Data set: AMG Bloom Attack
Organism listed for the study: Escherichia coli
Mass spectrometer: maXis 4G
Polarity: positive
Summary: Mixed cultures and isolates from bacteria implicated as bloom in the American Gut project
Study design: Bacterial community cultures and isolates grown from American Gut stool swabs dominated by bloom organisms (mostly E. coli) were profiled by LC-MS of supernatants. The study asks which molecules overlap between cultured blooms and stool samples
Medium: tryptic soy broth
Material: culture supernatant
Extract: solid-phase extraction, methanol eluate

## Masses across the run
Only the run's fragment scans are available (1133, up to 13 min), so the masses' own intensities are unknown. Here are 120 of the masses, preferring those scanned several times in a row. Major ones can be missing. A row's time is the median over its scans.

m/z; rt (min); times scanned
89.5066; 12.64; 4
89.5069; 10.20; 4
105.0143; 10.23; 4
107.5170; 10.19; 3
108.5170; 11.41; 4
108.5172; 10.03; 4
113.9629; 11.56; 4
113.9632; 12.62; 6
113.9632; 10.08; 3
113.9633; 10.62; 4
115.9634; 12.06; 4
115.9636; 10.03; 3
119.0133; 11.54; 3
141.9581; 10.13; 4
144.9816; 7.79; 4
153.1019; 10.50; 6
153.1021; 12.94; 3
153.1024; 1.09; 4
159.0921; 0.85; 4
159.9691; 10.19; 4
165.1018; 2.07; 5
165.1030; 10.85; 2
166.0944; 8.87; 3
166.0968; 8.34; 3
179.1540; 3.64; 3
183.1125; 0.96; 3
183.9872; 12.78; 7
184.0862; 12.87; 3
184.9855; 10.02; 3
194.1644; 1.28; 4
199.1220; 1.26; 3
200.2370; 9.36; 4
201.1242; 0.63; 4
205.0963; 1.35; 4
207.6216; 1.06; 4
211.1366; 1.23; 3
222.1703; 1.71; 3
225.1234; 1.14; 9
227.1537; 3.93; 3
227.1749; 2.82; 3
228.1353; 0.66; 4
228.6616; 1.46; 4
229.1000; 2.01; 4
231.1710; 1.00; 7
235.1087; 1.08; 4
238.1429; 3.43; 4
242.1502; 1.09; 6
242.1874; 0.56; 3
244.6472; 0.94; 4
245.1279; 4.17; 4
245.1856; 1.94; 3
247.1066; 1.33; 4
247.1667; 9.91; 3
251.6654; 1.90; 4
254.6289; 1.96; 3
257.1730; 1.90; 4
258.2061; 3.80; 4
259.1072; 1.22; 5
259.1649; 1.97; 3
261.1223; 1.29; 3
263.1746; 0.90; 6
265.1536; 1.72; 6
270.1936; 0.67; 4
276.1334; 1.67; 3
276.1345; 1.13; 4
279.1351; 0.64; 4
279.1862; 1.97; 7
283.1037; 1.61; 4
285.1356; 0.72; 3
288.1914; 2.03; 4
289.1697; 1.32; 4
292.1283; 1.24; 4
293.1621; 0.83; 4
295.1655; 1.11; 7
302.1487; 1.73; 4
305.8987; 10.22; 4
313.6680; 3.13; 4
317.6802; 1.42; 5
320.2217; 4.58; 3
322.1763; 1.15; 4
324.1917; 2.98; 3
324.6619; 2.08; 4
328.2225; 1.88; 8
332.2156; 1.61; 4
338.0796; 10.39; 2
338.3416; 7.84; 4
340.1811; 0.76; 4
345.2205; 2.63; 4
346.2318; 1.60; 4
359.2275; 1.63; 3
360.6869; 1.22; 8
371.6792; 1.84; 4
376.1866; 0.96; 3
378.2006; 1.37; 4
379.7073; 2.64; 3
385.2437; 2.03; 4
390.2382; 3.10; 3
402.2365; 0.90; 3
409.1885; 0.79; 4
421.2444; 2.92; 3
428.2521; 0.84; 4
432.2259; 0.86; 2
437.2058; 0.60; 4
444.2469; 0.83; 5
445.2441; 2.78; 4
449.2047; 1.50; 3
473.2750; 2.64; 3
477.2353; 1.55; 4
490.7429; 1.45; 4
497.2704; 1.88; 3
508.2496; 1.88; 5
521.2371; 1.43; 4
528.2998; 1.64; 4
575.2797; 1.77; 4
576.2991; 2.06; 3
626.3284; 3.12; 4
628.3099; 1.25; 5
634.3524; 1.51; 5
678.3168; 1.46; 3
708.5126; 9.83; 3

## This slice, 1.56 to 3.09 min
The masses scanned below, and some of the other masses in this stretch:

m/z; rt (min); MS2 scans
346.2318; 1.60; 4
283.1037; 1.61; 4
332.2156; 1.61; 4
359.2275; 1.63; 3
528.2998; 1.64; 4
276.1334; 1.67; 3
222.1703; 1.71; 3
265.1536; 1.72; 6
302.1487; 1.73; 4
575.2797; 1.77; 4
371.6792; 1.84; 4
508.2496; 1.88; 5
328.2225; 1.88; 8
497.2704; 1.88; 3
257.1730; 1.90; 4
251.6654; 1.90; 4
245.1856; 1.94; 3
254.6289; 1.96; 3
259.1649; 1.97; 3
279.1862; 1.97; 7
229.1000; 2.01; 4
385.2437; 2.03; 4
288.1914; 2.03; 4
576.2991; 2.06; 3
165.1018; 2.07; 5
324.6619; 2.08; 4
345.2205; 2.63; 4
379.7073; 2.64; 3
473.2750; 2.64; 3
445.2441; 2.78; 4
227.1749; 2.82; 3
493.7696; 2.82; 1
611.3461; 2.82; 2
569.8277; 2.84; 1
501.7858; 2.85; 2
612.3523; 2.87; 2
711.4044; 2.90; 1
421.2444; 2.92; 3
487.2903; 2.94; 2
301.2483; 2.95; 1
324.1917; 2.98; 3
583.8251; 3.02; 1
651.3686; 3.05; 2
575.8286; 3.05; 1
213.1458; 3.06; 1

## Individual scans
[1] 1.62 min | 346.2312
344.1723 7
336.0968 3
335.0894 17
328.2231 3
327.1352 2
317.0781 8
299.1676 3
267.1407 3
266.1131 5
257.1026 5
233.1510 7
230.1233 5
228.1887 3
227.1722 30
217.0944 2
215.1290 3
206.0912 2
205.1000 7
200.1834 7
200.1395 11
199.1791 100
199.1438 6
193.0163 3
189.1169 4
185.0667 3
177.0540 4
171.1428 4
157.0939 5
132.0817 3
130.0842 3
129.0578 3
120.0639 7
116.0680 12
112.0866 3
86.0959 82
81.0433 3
Tentative composition C16H32N3O5+. This scan alone may not settle the call.

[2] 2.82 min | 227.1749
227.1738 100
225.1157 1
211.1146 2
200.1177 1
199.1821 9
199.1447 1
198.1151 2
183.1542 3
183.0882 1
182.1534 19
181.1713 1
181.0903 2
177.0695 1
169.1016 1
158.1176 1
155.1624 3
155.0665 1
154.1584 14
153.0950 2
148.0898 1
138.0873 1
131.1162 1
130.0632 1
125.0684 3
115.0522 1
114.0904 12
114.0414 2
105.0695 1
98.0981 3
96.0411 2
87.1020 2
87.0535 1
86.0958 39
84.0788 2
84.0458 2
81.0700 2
Ion C12H23N2O2+, likely [M+H]+ of C12H22N2O2; structure open. This scan alone may not settle the call.
Candidates for C12H22N2O2 [M+H]+, with the chance of each: Cyclo(L-leucyl-leucyl), CC(C)CC1NC(=O)C(CC(C)C)NC1=O: 30%; Cyclo-(Leu-Ile), CCC(C)C1N=C(O)C(CC(C)C)N=C1O: 9%; cyclo(L-isoleucyl-isoleucyl), CCC(C)C1NC(=O)C(C(C)CC)NC1=O: 5%; other: 56%

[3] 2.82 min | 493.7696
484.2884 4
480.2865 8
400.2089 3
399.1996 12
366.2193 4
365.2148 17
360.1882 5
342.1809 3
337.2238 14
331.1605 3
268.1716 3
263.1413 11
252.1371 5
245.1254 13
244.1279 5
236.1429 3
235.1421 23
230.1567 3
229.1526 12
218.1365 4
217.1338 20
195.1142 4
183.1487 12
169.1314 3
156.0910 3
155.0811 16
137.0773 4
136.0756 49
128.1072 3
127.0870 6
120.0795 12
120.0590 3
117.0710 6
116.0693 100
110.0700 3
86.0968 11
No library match. No confident formula. Small ions: 155.0811 C7H11N2O2+, 136.0756 C8H10NO+, 120.0795 C8H10N+, 86.0968 C5H12N+. Often a marker: 136.0756 (tyrosine immonium); isomers are possible.

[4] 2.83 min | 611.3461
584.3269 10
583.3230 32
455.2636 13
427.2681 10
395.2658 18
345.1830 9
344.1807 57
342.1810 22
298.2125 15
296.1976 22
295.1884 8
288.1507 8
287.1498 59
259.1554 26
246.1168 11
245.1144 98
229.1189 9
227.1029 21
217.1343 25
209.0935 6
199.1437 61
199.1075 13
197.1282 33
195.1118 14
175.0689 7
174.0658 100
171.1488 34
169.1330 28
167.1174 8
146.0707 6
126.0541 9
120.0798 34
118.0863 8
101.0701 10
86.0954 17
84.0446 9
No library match. No confident formula. Small ions: 171.1488 C9H19N2O+, 169.1330 C9H17N2O+, 120.0798 C8H10N+, 101.0701 C4H9N2O+, 86.0954 C5H12N+. Often a marker: 120.0798 (phenylalanine immonium), 86.0954 (leucine or isoleucine immonium); isomers are possible.

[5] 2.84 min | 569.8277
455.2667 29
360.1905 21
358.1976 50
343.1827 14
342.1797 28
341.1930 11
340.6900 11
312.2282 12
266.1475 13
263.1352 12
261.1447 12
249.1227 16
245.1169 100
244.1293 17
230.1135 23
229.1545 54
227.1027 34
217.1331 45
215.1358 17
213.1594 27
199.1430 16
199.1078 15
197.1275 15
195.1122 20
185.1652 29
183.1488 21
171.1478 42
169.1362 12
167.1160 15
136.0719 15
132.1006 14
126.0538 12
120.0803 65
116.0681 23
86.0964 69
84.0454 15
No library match. No confident formula. Small ions: 120.0803 C8H10N+, 86.0964 C5H12N+. Often a marker: 120.0803 (phenylalanine immonium), 86.0964 (leucine or isoleucine immonium); isomers are possible.

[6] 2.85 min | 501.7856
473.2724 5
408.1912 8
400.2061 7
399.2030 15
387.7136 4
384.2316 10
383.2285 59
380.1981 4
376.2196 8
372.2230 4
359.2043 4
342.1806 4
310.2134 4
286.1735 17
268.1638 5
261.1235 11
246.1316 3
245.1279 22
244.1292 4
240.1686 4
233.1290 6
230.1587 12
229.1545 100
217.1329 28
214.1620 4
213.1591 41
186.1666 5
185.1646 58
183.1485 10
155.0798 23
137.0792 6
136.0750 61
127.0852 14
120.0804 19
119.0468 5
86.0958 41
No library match. No confident formula. Small ions: 120.0804 C8H10N+, 86.0958 C5H12N+. Often a marker: 120.0804 (phenylalanine immonium), 86.0958 (leucine or isoleucine immonium); isomers are possible.

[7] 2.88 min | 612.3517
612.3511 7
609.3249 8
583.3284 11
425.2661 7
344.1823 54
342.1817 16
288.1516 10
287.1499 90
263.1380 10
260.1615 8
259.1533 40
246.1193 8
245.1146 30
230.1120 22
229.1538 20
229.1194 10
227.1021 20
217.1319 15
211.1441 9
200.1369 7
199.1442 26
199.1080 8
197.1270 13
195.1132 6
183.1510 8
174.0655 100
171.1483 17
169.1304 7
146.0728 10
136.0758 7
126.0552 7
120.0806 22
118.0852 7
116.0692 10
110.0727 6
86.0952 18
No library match. No confident formula. Small ions: 136.0758 C8H10NO+, 126.0552 C6H8NO2+, 120.0806 C8H10N+, 118.0852 C5H12NO2+. Often a marker: 120.0806 (phenylalanine immonium); isomers are possible.

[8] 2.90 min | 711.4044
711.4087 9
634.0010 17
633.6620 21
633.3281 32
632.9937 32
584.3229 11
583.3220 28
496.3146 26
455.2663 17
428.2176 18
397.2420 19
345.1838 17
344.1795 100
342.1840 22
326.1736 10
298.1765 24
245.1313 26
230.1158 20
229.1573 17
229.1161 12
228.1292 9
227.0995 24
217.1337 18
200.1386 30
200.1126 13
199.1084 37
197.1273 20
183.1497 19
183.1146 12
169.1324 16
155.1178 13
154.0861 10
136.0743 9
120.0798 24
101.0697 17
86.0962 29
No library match. No confident formula. Small ions: 155.1178 C8H15N2O+, 154.0861 C8H12NO2+, 120.0798 C8H10N+, 101.0697 C4H9N2O+, 86.0962 C5H12N+. Often a marker: 120.0798 (phenylalanine immonium), 86.0962 (leucine or isoleucine immonium); isomers are possible.

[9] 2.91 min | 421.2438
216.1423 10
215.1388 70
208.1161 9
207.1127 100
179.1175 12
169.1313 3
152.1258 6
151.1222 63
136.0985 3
Ion C21H33N4O5+, likely [M+H]+ of C21H32N4O5; structure open. Class: Carboxylic acids and derivatives.

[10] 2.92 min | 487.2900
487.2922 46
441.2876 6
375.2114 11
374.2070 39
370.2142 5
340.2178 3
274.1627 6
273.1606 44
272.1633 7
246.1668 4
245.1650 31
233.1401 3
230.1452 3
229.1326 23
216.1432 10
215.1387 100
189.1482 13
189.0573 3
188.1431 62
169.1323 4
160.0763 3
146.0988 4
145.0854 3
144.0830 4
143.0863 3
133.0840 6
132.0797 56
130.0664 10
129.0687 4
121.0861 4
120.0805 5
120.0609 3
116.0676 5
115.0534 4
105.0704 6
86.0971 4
Ion C26H39N4O5+, likely [M+H]+ of C26H38N4O5; structure open.

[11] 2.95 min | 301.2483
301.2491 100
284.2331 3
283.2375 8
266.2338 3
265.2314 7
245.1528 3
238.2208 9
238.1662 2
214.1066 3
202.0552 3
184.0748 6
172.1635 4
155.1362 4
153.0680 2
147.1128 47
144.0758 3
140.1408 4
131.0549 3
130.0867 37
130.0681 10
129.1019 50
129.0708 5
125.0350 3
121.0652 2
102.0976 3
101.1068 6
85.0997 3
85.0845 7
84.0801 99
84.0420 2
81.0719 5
Likely Lys-C10:0, CCCCCCCCCC(=O)NC(CCCCN)C(=O)O or a close isomer (C16H32N2O3, [M+H]+). This scan alone may not settle the call.
Candidates for C16H32N2O3 [M+H]+, with the chance of each: Lys-C10:0, CCCCCCCCCC(=O)NC(CCCCN)C(=O)O: 45%; C10:0 N-Acyl Lysine, CCCCCCCCCC(=O)NCCCCC(N)C(=O)O: 3%; other: 52%

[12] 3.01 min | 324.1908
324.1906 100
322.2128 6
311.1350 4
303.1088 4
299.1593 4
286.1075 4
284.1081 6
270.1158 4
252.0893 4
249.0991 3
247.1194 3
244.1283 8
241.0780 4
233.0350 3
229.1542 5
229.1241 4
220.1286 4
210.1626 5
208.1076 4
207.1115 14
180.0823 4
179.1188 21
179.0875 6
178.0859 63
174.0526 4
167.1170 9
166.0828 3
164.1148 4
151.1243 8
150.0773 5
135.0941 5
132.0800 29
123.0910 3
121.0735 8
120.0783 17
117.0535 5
Ion C16H26N3O4+, likely [M+H]+ of C16H25N3O4; structure open. Class: Carboxylic acids and derivatives. This scan alone may not settle the call.

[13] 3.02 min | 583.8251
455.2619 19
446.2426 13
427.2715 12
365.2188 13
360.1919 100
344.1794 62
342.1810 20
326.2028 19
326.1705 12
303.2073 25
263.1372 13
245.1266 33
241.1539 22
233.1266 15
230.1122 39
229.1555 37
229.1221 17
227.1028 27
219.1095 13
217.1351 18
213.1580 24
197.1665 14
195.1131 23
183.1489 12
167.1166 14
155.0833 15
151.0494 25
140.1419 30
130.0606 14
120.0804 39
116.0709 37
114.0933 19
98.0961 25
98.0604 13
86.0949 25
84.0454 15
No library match. No confident formula. Small ions: 120.0804 C8H10N+, 116.0709 C5H10NO2+, 98.0961 C6H12N+, 98.0604 C5H8NO+. Often a marker: 120.0804 (phenylalanine immonium); isomers are possible.

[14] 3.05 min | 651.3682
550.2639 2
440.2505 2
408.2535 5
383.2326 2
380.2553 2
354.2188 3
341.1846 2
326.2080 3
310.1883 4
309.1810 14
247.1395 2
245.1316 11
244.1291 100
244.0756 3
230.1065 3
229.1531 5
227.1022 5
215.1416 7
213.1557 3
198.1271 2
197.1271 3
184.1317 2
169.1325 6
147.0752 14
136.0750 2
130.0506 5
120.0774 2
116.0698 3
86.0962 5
Ion C31H51N6O9+, likely [M+H]+ of C31H50N6O9; structure open.

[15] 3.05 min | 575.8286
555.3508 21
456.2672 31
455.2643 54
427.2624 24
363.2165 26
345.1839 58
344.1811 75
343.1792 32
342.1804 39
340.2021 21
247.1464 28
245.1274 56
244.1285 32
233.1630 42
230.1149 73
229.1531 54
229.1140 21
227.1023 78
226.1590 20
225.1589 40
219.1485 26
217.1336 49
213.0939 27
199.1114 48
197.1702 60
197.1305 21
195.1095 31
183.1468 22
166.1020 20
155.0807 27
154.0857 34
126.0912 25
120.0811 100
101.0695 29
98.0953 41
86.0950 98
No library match. No confident formula. Small ions: 154.0857 C8H12NO2+, 126.0912 C7H12NO+, 120.0811 C8H10N+, 98.0953 C6H12N+. Often a marker: 120.0811 (phenylalanine immonium); isomers are possible.

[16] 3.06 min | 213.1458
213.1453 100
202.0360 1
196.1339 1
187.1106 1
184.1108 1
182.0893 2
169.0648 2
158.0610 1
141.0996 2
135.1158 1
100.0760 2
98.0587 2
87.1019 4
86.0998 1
The ion is C10H22NaO3+. This ion alone may not settle the call.

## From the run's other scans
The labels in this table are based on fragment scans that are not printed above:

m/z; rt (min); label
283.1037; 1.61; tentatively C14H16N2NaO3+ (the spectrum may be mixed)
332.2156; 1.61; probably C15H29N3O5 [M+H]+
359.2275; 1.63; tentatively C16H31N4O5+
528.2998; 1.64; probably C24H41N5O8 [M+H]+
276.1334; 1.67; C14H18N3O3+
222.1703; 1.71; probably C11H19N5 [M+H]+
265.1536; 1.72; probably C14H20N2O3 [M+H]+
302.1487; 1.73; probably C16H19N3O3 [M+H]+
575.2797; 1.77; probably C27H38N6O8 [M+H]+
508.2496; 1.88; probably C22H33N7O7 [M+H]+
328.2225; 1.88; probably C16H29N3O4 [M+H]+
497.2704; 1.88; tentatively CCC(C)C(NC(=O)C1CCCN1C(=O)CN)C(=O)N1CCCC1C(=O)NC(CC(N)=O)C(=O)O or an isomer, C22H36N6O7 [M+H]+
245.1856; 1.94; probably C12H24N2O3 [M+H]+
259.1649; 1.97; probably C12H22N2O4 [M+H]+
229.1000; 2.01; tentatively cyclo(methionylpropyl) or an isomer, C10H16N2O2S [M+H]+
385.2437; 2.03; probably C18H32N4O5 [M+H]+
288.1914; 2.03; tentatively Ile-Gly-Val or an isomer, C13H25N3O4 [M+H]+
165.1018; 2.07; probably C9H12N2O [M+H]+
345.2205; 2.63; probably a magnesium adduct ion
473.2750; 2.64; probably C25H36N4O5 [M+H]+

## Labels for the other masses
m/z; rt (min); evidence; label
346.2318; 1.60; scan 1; tentatively C16H32N3O5+
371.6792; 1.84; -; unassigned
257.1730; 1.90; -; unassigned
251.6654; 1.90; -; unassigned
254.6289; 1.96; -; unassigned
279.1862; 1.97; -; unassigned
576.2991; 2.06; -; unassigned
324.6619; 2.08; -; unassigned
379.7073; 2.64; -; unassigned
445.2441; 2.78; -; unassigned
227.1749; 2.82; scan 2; probably C12H22N2O2 [M+H]+
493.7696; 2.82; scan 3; unassigned
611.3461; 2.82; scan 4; unassigned
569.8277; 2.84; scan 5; unassigned
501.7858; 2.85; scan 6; unassigned
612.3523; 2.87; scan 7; unassigned
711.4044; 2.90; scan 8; unassigned
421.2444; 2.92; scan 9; probably C21H32N4O5 [M+H]+
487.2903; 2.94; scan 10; probably C26H38N4O5 [M+H]+
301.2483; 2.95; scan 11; likely Lys-C10:0 or an isomer, C16H32N2O3 [M+H]+
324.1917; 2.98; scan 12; probably C16H25N3O4 [M+H]+
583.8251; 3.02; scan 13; unassigned
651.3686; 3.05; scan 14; probably C31H50N6O9 [M+H]+
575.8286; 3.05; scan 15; unassigned
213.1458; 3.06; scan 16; probably C10H22NaO3+